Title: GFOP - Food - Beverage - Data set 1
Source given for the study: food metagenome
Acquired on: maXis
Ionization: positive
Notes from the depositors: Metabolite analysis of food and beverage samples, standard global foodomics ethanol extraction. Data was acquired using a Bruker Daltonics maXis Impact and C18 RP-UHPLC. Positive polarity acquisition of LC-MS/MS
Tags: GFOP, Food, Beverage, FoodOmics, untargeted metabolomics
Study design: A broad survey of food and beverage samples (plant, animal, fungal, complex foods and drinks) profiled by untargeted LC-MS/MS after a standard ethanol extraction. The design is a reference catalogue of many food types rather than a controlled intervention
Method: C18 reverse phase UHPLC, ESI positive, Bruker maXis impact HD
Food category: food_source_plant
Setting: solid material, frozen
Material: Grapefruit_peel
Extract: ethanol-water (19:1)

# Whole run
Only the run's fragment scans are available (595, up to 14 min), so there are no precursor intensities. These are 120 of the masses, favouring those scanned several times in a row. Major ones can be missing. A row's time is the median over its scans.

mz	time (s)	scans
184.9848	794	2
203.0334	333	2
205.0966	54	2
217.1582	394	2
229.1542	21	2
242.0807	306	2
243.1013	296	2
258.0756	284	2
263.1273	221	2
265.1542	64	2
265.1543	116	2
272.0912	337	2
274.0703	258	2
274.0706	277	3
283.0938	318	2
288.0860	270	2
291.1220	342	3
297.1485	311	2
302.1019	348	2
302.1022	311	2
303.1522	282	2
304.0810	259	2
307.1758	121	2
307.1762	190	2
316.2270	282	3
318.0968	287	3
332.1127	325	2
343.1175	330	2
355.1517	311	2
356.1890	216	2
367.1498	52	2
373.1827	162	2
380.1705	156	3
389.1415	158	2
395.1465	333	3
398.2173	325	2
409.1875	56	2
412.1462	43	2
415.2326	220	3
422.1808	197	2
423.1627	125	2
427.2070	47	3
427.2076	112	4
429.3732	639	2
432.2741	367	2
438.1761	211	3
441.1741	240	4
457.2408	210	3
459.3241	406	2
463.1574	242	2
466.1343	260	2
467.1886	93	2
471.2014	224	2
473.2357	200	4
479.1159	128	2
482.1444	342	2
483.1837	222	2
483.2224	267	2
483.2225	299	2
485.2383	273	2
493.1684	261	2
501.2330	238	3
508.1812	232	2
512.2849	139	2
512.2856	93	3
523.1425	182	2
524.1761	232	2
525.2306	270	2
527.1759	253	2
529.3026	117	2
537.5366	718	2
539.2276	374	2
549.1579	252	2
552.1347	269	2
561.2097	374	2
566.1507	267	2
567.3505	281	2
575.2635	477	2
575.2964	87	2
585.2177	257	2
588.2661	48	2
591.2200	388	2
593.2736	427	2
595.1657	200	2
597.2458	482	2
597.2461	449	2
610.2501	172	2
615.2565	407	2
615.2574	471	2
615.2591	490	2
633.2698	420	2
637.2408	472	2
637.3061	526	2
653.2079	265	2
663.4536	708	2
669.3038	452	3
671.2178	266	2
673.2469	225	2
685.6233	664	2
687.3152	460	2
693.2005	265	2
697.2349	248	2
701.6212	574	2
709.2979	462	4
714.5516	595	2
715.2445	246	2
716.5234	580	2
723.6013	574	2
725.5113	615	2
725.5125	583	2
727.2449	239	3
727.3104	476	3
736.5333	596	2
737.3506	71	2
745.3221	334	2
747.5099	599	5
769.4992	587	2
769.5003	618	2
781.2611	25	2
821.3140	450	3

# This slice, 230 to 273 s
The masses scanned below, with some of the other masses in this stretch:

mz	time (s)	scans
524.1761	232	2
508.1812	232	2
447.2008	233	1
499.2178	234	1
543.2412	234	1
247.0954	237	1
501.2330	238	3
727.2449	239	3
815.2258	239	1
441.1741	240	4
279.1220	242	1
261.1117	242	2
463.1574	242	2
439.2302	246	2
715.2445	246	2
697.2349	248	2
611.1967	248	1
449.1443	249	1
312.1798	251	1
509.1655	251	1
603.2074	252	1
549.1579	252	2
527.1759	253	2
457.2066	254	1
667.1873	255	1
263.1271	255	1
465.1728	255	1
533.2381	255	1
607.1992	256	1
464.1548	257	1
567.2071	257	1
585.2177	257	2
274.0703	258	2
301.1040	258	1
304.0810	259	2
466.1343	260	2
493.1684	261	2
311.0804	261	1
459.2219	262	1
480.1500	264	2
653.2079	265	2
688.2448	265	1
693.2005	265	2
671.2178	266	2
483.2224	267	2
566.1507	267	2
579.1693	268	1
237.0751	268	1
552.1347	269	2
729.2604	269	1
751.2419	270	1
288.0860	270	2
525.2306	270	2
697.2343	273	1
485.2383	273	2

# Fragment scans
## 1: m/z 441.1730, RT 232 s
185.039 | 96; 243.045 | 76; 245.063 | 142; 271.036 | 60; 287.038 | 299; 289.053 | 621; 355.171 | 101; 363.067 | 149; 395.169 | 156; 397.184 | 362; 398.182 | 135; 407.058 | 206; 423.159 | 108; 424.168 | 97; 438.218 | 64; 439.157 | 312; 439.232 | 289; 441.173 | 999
Tentative composition C19H30NaO10+.
Peak assignments: 243.045: C8H12NaO7+; 245.063: C8H14NaO7+; 289.053: C9H14NaO9+; 355.171: C16H28NaO7+ (loss of C3H2O3); 395.169: C18H28NaO8+ (loss of CH2O2); 397.184: C18H30NaO8+ (loss of CO2); 423.159: C19H28NaO9+ (loss of H2O); 424.168: C19H29NaO9+•; 441.173: C19H30NaO10+ (precursor)

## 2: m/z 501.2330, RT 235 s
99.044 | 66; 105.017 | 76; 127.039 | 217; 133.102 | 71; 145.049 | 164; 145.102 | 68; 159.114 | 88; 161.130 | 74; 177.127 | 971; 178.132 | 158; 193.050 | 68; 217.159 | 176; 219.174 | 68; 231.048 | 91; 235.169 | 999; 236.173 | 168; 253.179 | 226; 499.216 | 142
C24H37O11+; most likely C24H36O11 as [M+H]+. No structure assigned.
Peak assignments: 99.044: C5H7O2+; 105.017: C3H5O4+; 127.039: C6H7O3+; 145.049: C6H9O4+; 177.127: C12H17O+; 193.050: C10H9O4+; 217.159: C15H21O+; 219.174: C15H23O+; 231.048: C9H11O7+; 235.169: C15H23O2+; 253.179: C15H25O3+

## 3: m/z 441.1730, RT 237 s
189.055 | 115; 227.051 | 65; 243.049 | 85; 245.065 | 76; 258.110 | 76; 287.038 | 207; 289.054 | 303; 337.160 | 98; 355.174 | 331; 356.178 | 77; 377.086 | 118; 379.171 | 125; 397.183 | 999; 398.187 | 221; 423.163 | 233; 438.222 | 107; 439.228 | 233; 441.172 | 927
Composition C19H30NaO10+; not identified further. May be an in-source fragment.
Peak assignments: 189.055: C11H9O3+; 227.051: C8H12NaO6+; 243.049: C10H11O7+; 245.065: C10H13O7+; 337.160: C16H26NaO6+; 355.174: C18H27O7+ (loss of CH3NaO3); 379.171: C18H28NaO7+ (loss of CH2O3); 397.183: C18H30NaO8+ (loss of CO2); 423.163: C19H28NaO9+ (loss of H2O); 441.172: C19H30NaO10+ (precursor)

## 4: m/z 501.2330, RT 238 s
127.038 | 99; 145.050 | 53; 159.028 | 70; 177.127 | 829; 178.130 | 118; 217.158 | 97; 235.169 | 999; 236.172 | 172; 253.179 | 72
Composition C24H37O11+; not identified further.
Peak assignments: 127.038: C6H7O3+; 145.050: C6H9O4+; 159.028: C6H7O5+; 177.127: C12H17O+; 217.158: C15H21O+; 235.169: C15H23O2+; 253.179: C15H25O3+

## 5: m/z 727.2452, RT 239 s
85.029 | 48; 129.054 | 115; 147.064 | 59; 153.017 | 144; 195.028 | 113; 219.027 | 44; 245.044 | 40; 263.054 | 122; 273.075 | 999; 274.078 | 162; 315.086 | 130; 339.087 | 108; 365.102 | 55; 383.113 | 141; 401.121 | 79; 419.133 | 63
C33H43O18+; most likely C33H42O18 as [M+H]+. No structure assigned. Likely class: Flavonoids.
Peak assignments: 85.029: C4H5O2+; 129.054: C6H9O3+; 147.064: C6H11O4+; 153.017: C7H5O4+; 195.028: C9H7O5+; 219.027: C11H7O5+; 245.044: C13H9O5+; 263.054: C13H11O6+; 273.075: C15H13O5+; 315.086: C17H15O6+; 339.087: C19H15O6+; 365.102: C21H17O6+; 383.113: C21H19O7+; 401.121: C21H21O8+; 419.133: C21H23O9+
Candidates for C33H42O18 [M+H]+, with the chance of each: 0.16 Naringin 6''-rhamnoside, CC1OC(OCC2OC(Oc3cc(O)c4c(c3)OC(c3ccc(O)cc3)CC4=O)C(OC3OC(C)C(O)C(O)C3O)C(O)C2O)C(O)C(O)C1O; 0.04 CC1OC(OC2C(OC3C(Oc4cc(O)c5c(c4)OC(c4ccc(O)cc4)CC5=O)OC(CO)C(O)C3O)OC(C)C(O)C2O)C(O)C(O)C1O (in silico); 0.80 other

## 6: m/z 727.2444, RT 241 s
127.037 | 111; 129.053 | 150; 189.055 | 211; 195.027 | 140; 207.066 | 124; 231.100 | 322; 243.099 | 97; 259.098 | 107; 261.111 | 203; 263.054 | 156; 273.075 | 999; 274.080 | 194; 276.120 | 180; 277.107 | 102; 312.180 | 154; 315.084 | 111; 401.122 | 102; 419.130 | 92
C33H43O18+; most likely C33H42O18 as [M+H]+. No structure assigned. Likely class: Flavonoids.
Peak assignments: 129.053: C6H9O3+; 189.055: C11H9O3+; 195.027: C9H7O5+; 207.066: C11H11O4+; 231.100: C14H15O3+; 261.111: C15H17O4+; 263.054: C13H11O6+; 273.075: C15H13O5+; 277.107: C15H17O5+; 315.084: C17H15O6+; 401.122: C21H21O8+; 419.130: C21H23O9+

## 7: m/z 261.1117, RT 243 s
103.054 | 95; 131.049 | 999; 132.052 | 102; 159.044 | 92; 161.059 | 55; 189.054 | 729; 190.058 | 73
Composition C15H17O4+; not identified further. Likely class: Coumarins and derivatives.
Peak assignments: 103.054: C8H7+; 131.049: C9H7O+; 159.044: C10H7O2+; 161.059: C10H9O2+; 189.054: C11H9O3+ (loss of C4H8O)

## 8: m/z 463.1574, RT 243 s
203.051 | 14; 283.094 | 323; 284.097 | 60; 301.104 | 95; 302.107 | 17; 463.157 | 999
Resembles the [M+Na]+ spectrum of Harpagide (CC1(O)CC(O)C2(O)C=COC(OC3OC(CO)C(O)C(O)C3O)C12, m/z 387.1262); the precursor differs by +C6H4. Ion C21H28NaO10+, neutral C21H28O10. The scaffold is a hypothesis.
Peak assignments: 203.051: C6H12NaO6+; 283.094: C15H16NaO4+; 301.104: C15H18NaO5+; 463.157: C21H28NaO10+ (precursor)

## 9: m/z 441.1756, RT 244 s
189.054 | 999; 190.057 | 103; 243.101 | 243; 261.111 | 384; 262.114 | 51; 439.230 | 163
Appears at about the same time as scan 8, and the two masses fit one molecule, C21H28O10, as [M+Na]+ there and [M+H]+ here. So this ion is probably C21H29O10+.
Peak assignments: 189.054: C11H9O3+; 243.101: C15H15O3+; 261.111: C15H17O4+
Candidates for C21H28O10 [M+H]+, with the chance of each: 0.33 COc1ccc2ccc(=O)oc2c1CC(O)C(C)(C)OC1OC(CO)C(O)C(O)C1O; 0.67 other

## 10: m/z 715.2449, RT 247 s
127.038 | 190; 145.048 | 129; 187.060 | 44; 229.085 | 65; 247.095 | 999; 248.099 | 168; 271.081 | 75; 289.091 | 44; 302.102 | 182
C32H43O18+; most likely C32H42O18 as [M+H]+. No structure assigned.
Peak assignments: 127.038: C6H7O3+; 145.048: C6H9O4+; 187.060: C8H11O5+; 229.085: C14H13O3+; 247.095: C14H15O4+; 271.081: C12H15O7+; 289.091: C12H17O8+

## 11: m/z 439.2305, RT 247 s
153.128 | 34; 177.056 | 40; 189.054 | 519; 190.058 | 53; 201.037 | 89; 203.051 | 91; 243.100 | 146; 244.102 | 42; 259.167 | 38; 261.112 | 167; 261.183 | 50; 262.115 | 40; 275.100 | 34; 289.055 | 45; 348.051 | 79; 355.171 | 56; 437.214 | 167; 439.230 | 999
C21H36NaO8+; most likely C21H36O8 as [M+Na]+. No structure assigned. A better scan would help confirm this.
Peak assignments: 189.054: C11H9O3+; 201.037: C6H10NaO6+; 203.051: C6H12NaO6+; 259.167: C15H24NaO2+; 355.171: C16H28NaO7+ (loss of C5H8O); 439.230: C21H36NaO8+ (precursor)

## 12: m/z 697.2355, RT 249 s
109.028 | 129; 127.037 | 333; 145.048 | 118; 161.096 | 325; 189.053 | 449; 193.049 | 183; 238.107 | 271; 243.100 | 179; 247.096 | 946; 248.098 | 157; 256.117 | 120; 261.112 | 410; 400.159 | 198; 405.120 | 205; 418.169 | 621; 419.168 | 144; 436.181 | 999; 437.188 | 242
C32H41O17+; most likely C32H40O17 as [M+H]+. No structure assigned. A better scan would help confirm this.
Peak assignments: 109.028: C6H5O2+; 161.096: C11H13O+; 189.053: C11H9O3+; 193.049: C10H9O4+; 243.100: C15H15O3+; 247.096: C14H15O4+; 261.112: C15H17O4+; 419.168: C22H27O8+

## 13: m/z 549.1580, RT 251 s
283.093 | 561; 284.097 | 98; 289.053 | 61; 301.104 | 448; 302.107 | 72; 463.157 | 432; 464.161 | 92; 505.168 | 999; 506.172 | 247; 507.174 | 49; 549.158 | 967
C24H30NaO13+; most likely C24H30O13 as [M+Na]+. No structure assigned.
Peak assignments: 283.093: C15H16NaO4+; 505.168: C23H30NaO11+ (loss of CO2); 549.158: C24H30NaO13+ (precursor)

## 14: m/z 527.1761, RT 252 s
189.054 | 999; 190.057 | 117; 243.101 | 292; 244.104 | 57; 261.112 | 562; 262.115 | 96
Appears at about the same time as scan 13, and the two masses fit one molecule, C24H30O13, as [M+Na]+ there and [M+H]+ here. The ion is then C24H31O13+.
Peak assignments: 189.054: C11H9O3+; 243.101: C15H15O3+; 261.112: C15H17O4+

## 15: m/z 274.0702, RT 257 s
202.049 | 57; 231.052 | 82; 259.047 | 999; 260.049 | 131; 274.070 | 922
C14H12NO5+; most likely C14H11NO5 as [M+H]+. No structure assigned.
Peak assignments: 202.049: C11H8NO3+ (loss of C3H4O2); 259.047: C13H9NO5+•; 274.070: C14H12NO5+ (precursor)

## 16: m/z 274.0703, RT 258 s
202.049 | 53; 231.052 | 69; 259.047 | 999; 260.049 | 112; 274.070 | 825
C14H12NO5+; most likely C14H11NO5 as [M+H]+. No structure assigned.
Peak assignments: 202.049: C11H8NO3+ (loss of C3H4O2); 259.047: C13H9NO5+•; 274.070: C14H12NO5+ (precursor)

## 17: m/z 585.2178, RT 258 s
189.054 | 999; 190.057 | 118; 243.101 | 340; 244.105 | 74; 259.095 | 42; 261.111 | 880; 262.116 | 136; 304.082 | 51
Composition C27H37O14+; not identified further.
Peak assignments: 189.054: C11H9O3+; 243.101: C15H15O3+; 259.095: C15H15O4+; 261.111: C15H17O4+

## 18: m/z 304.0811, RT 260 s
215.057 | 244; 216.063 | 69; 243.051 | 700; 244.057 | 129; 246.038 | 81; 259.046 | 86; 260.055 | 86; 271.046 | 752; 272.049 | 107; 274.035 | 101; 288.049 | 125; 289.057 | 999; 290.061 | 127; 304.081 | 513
Composition C15H14NO6+; not identified further. Likely class: Quinolines and derivatives.
Peak assignments: 215.057: C12H9NO3+•; 243.051: C13H9NO4+•; 246.038: C12H8NO5+ (loss of C3H6O); 260.055: C13H10NO5+ (loss of C2H4O); 271.046: C14H9NO5+•; 274.035: C13H8NO6+ (loss of C2H6); 288.049: C14H10NO6+ (loss of CH4); 289.057: C14H11NO6+•; 304.081: C15H14NO6+ (precursor)

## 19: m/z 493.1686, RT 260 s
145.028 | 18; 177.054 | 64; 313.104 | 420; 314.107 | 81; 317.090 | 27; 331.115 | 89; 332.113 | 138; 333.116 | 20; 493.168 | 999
C22H30NaO11+; most likely C22H30O11 as [M+Na]+. No structure assigned.
Peak assignments: 145.028: C9H5O2+; 177.054: C10H9O3+; 313.104: C16H18NaO5+; 331.115: C16H20NaO6+; 493.168: C22H30NaO11+ (precursor)

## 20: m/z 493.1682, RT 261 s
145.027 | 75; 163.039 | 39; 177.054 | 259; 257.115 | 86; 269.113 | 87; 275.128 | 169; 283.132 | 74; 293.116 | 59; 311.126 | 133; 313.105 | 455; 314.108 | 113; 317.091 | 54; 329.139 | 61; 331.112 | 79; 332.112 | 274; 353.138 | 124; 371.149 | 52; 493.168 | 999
C22H30NaO11+; most likely C22H30O11 as [M+Na]+. No structure assigned. A better scan would help confirm this.
Peak assignments: 145.027: C9H5O2+; 163.039: C9H7O3+; 177.054: C10H9O3+; 257.115: C14H18NaO3+; 269.113: C15H18NaO3+; 275.128: C16H19O4+; 283.132: C18H19O3+; 313.105: C16H18NaO5+; 329.139: C19H21O5+; 353.138: C21H21O5+; 371.149: C21H23O6+; 493.168: C22H30NaO11+ (precursor)

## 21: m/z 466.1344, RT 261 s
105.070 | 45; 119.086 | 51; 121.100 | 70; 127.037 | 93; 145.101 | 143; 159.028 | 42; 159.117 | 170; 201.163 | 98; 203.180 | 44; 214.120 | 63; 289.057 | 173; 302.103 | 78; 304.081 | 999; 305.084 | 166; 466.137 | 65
C21H24NO11+; most likely C21H23NO11 as [M+H]+. No structure assigned.
Peak assignments: 105.070: C8H9+; 119.086: C9H11+; 121.100: C9H13+; 145.101: C11H13+; 159.028: C6H7O5+; 159.117: C12H15+; 201.163: C15H21+; 289.057: C14H11NO6+•; 302.103: C16H16NO5+; 304.081: C15H14NO6+; 466.137: C21H24NO11+ (precursor)

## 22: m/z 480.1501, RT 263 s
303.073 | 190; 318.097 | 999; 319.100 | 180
C22H26NO11+; most likely C22H25NO11 as [M+H]+. No structure assigned. Likely class: Quinolines and derivatives.
Peak assignments: 303.073: C15H13NO6+•; 318.097: C16H16NO6+

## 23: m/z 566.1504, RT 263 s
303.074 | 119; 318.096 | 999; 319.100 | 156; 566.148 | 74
C25H28NO14+; most likely C25H27NO14 as [M+H]+. No structure assigned.
Peak assignments: 303.074: C15H13NO6+•; 318.096: C16H16NO6+; 566.148: C25H28NO14+ (precursor)

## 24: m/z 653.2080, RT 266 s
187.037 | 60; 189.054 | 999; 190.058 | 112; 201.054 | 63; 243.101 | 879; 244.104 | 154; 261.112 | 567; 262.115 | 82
Composition C30H37O16+; not identified further.
Peak assignments: 189.054: C11H9O3+; 201.054: C12H9O3+; 243.101: C15H15O3+; 261.112: C15H17O4+

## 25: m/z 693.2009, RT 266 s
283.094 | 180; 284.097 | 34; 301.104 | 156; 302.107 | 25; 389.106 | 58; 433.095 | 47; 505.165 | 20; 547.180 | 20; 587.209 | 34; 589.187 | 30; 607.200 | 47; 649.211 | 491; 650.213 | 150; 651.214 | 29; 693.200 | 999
C30H38NaO17+; most likely C30H38O17 as [M+Na]+. No structure assigned.
Peak assignments: 283.094: C15H16NaO4+; 301.104: C15H18NaO5+; 505.165: C23H30NaO11+; 587.209: C28H36NaO12+; 649.211: C29H38NaO15+ (loss of CO2); 693.200: C30H38NaO17+ (precursor)

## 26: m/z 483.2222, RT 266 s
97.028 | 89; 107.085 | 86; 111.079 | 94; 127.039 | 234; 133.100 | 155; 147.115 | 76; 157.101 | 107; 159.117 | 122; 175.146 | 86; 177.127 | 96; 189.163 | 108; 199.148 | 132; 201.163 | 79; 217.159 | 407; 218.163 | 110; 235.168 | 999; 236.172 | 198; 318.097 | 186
C24H35O10+; most likely C24H34O10 as [M+H]+. No structure assigned. Likely class: Prenol lipids.
Peak assignments: 97.028: C5H5O2+; 107.085: C8H11+; 111.079: C7H11O+; 127.039: C6H7O3+; 147.115: C11H15+; 157.101: C12H13+; 159.117: C12H15+; 177.127: C12H17O+; 189.163: C14H21+; 199.148: C15H19+; 201.163: C15H21+; 217.159: C15H21O+; 235.168: C15H23O2+

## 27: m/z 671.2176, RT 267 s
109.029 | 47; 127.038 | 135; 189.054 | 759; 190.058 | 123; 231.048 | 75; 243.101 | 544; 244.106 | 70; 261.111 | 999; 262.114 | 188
Elutes with scan 25, and the two masses fit one molecule, C30H38O17, as [M+Na]+ there and [M+H]+ here. That would make the ion C30H39O17+.
Peak assignments: 109.029: C6H5O2+; 127.038: C6H7O3+; 189.054: C11H9O3+; 231.048: C9H11O7+; 243.101: C15H15O3+; 261.111: C15H17O4+

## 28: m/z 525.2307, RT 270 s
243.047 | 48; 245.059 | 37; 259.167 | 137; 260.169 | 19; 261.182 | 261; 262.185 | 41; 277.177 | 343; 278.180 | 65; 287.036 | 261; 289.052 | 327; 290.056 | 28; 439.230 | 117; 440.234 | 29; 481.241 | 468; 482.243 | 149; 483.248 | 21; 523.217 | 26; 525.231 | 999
C24H38NaO11+; most likely C24H38O11 as [M+Na]+. No structure assigned.
Peak assignments: 243.047: C8H12NaO7+; 245.059: C17H9O2+; 259.167: C15H24NaO2+; 261.182: C15H26NaO2+; 287.036: C9H12NaO9+; 289.052: C9H14NaO9+; 439.230: C21H36NaO8+ (loss of C3H2O3); 481.241: C23H38NaO9+ (loss of CO2); 525.231: C24H38NaO11+ (precursor)

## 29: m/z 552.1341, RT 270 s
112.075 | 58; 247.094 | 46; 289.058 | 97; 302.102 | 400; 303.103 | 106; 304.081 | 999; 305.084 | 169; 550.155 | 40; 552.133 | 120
Tentative composition C24H26NO14+. A better scan would help confirm this.
Peak assignments: 112.075: C6H10NO+; 247.094: C14H15O4+; 302.102: C16H16NO5+; 304.081: C15H14NO6+; 552.133: C24H26NO14+ (precursor)

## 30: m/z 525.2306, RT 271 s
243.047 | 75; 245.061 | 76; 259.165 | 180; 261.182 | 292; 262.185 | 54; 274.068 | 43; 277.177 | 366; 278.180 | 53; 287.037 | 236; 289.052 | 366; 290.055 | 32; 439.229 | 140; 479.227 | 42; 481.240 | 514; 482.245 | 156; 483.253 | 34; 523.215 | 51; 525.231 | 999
C24H38NaO11+; most likely C24H38O11 as [M+Na]+. No structure assigned.
Peak assignments: 243.047: C8H12NaO7+; 245.061: C8H14NaO7+; 259.165: C15H24NaO2+; 261.182: C15H26NaO2+; 277.177: C15H26NaO3+; 287.037: C9H12NaO9+; 289.052: C9H14NaO9+; 439.229: C21H36NaO8+ (loss of C3H2O3); 479.227: C23H36NaO9+ (loss of CH2O2); 481.240: C23H38NaO9+ (loss of CO2); 525.231: C24H38NaO11+ (precursor)

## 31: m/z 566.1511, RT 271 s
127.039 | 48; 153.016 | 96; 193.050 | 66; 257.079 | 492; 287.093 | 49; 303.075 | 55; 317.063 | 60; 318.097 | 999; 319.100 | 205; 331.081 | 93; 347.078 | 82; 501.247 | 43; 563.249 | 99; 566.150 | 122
Tentative composition C25H28NO14+. A better scan would help confirm this.
Peak assignments: 127.039: C6H7O3+; 193.050: C10H9O4+; 257.079: C15H13O4+; 317.063: C16H13O7+; 318.097: C16H16NO6+; 331.081: C17H15O7+; 566.150: C25H28NO14+ (precursor)

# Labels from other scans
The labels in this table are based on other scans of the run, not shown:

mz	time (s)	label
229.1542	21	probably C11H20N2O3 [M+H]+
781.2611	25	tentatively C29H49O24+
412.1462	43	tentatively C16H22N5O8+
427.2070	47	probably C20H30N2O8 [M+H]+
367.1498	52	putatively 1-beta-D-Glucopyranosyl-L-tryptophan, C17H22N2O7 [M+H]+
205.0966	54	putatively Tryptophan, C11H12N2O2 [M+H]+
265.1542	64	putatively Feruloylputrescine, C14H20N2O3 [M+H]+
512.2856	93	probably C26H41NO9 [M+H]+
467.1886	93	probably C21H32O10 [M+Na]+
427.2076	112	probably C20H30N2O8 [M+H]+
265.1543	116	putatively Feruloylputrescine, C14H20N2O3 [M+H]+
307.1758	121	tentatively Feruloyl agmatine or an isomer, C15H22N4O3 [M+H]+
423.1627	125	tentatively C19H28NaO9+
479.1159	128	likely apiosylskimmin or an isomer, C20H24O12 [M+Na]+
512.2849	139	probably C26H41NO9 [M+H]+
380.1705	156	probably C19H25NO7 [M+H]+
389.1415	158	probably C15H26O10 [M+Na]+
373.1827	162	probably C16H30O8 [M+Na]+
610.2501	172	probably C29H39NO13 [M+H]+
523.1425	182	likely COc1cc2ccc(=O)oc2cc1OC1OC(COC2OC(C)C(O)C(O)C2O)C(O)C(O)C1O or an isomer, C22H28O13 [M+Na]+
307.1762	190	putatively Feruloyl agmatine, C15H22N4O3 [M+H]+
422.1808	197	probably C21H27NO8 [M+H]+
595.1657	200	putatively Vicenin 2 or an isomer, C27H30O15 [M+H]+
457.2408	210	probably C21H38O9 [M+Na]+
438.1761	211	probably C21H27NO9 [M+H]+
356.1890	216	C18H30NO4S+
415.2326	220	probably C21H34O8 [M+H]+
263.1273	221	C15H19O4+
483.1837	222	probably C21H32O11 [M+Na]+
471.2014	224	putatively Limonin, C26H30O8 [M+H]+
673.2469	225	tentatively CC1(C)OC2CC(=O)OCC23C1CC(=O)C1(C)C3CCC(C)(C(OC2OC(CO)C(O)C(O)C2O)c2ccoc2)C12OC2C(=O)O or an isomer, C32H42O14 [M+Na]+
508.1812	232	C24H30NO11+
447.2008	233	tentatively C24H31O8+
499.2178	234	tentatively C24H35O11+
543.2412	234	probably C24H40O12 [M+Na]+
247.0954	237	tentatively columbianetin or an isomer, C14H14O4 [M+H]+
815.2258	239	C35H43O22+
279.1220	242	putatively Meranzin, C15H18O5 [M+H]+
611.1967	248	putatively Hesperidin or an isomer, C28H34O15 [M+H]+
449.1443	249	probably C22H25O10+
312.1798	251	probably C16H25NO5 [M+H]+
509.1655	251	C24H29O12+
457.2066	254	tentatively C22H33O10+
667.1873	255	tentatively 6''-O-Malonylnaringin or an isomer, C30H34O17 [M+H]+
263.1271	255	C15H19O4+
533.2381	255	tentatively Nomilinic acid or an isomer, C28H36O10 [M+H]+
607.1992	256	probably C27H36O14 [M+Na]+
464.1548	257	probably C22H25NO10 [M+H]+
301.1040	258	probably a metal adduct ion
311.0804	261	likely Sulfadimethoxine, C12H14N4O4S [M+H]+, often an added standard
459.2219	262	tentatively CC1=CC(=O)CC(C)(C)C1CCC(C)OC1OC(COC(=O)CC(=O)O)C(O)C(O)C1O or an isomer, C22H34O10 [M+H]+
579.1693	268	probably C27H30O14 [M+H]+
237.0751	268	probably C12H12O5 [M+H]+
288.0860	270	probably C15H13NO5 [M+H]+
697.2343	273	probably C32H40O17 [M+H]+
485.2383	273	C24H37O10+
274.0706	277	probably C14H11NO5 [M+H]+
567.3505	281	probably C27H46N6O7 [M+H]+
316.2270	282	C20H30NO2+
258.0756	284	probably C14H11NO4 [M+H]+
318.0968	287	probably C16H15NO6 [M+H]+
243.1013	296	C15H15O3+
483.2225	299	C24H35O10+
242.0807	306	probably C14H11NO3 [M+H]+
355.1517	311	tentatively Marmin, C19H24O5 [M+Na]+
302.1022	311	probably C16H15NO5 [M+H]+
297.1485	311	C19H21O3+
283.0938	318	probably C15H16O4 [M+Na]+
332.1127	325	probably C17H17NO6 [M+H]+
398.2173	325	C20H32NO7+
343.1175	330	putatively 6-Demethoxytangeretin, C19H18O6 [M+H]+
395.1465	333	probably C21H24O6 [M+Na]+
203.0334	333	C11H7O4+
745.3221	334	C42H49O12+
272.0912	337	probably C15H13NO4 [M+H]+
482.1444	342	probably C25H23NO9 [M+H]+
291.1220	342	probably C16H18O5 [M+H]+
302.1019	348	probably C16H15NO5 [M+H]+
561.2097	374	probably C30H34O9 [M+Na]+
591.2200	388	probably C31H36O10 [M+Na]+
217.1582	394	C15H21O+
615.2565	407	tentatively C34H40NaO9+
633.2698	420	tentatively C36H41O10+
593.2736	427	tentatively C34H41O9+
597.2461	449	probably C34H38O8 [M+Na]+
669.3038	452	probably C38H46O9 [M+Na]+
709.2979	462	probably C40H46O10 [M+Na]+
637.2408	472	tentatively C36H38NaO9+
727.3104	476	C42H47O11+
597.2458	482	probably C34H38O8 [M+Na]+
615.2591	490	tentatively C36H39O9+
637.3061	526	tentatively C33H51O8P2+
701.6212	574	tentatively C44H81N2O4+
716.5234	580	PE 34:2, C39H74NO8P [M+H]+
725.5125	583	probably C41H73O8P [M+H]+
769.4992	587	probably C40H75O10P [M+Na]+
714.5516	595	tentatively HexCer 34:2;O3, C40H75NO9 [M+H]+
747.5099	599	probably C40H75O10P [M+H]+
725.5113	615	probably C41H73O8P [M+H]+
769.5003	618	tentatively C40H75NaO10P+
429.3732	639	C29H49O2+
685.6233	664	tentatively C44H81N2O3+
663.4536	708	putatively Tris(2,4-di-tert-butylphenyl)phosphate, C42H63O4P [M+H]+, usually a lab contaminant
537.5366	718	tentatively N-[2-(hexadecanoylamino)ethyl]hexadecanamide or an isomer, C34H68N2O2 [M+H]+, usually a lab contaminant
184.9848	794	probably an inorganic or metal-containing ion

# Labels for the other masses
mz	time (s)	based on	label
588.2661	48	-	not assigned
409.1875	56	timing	probably [2M+H]+ of the molecule that gives 205.0966 (putatively Tryptophan)
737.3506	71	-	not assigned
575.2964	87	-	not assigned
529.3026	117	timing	probably [2M+H]+ of the molecule that gives 265.1543 (putatively Feruloylputrescine)
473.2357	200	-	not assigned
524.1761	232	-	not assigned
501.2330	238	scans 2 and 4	probably C24H36O11 [M+H]+
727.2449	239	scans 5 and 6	probably C33H42O18 [M+H]+
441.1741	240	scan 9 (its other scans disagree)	probably C21H28O10 [M+H]+
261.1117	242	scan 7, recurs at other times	C15H17O4+ (perhaps background, or a peak's tail)
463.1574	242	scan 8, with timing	probably [M+Na]+ of the molecule that gives 441.1741 (C21H28O10)
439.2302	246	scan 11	probably C21H36O8 [M+Na]+
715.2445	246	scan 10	probably C32H42O18 [M+H]+
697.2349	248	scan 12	probably C32H40O17 [M+H]+
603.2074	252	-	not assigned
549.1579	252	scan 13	probably C24H30O13 [M+Na]+
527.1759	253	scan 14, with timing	probably [M+H]+ of the molecule that gives 549.1579 (C24H30O13)
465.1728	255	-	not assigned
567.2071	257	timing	probably [M+H-H2O]+ of the molecule that gives 607.1992 (C27H36O14)
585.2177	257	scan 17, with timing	probably [M+H]+ of the molecule that gives 607.1992 (C27H36O14)
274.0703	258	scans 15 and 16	probably C14H11NO5 [M+H]+
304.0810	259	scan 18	C15H14NO6+
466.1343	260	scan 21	probably C21H23NO11 [M+H]+
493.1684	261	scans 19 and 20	probably C22H30O11 [M+Na]+
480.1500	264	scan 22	probably C22H25NO11 [M+H]+
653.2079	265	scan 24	C30H37O16+
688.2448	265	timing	probably [M+NH4]+ of the molecule that gives 693.2005 (C30H38O17)
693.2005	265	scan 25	probably C30H38O17 [M+Na]+
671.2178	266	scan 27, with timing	probably [M+H]+ of the molecule that gives 693.2005 (C30H38O17)
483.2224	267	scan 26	probably C24H34O10 [M+H]+
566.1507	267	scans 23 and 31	probably C25H27NO14 [M+H]+
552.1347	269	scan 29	tentatively C24H26NO14+
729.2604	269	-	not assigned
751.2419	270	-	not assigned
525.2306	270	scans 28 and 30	probably C24H38O11 [M+Na]+
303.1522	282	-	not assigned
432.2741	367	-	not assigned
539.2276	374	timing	probably [M+H]+ of the molecule that gives 561.2097 (C30H34O9)
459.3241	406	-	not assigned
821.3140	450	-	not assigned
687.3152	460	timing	probably [M+H]+ of the molecule that gives 709.2979 (C40H46O10)
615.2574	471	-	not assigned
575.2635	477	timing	probably [M+H]+ of the molecule that gives 597.2458 (C34H38O8)
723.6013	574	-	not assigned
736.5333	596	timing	probably [M+Na]+ of the molecule that gives 714.5516 (tentatively HexCer 34:2;O3)

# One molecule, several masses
- At 54 s, 2 masses probably come from one molecule, putatively Tryptophan (C11H12N2O2): 205.0966 [M+H]+ and 409.1875 [2M+H]+.
- At 116 s, 2 masses probably come from one molecule, putatively Feruloylputrescine (C14H20N2O3): 265.1543 [M+H]+ and 529.3026 [2M+H]+.
- At 240 s, 2 masses probably come from one molecule, C21H28O10: 441.1741 [M+H]+ and 463.1574 [M+Na]+.
- At 252 s, 2 masses probably come from one molecule, C24H30O13: 549.1579 [M+Na]+ and 527.1759 [M+H]+.
- At 256 s, 3 masses probably come from one molecule, C27H36O14: 607.1992 [M+Na]+, 585.2177 [M+H]+ and 567.2071 [M+H-H2O]+.
- At 265 s, 3 masses probably come from one molecule, C30H38O17: 693.2005 [M+Na]+, 671.2178 [M+H]+ and 688.2448 [M+NH4]+.
- At 374 s, 2 masses probably come from one molecule, C30H34O9: 561.2097 [M+Na]+ and 539.2276 [M+H]+.
- At 462 s, 2 masses probably come from one molecule, C40H46O10: 709.2979 [M+Na]+ and 687.3152 [M+H]+.
- At 482 s, 2 masses probably come from one molecule, C34H38O8: 597.2458 [M+Na]+ and 575.2635 [M+H]+.
- At 595 s, 2 masses probably come from one molecule, tentatively HexCer 34:2;O3 (C40H75NO9): 714.5516 [M+H]+ and 736.5333 [M+Na]+.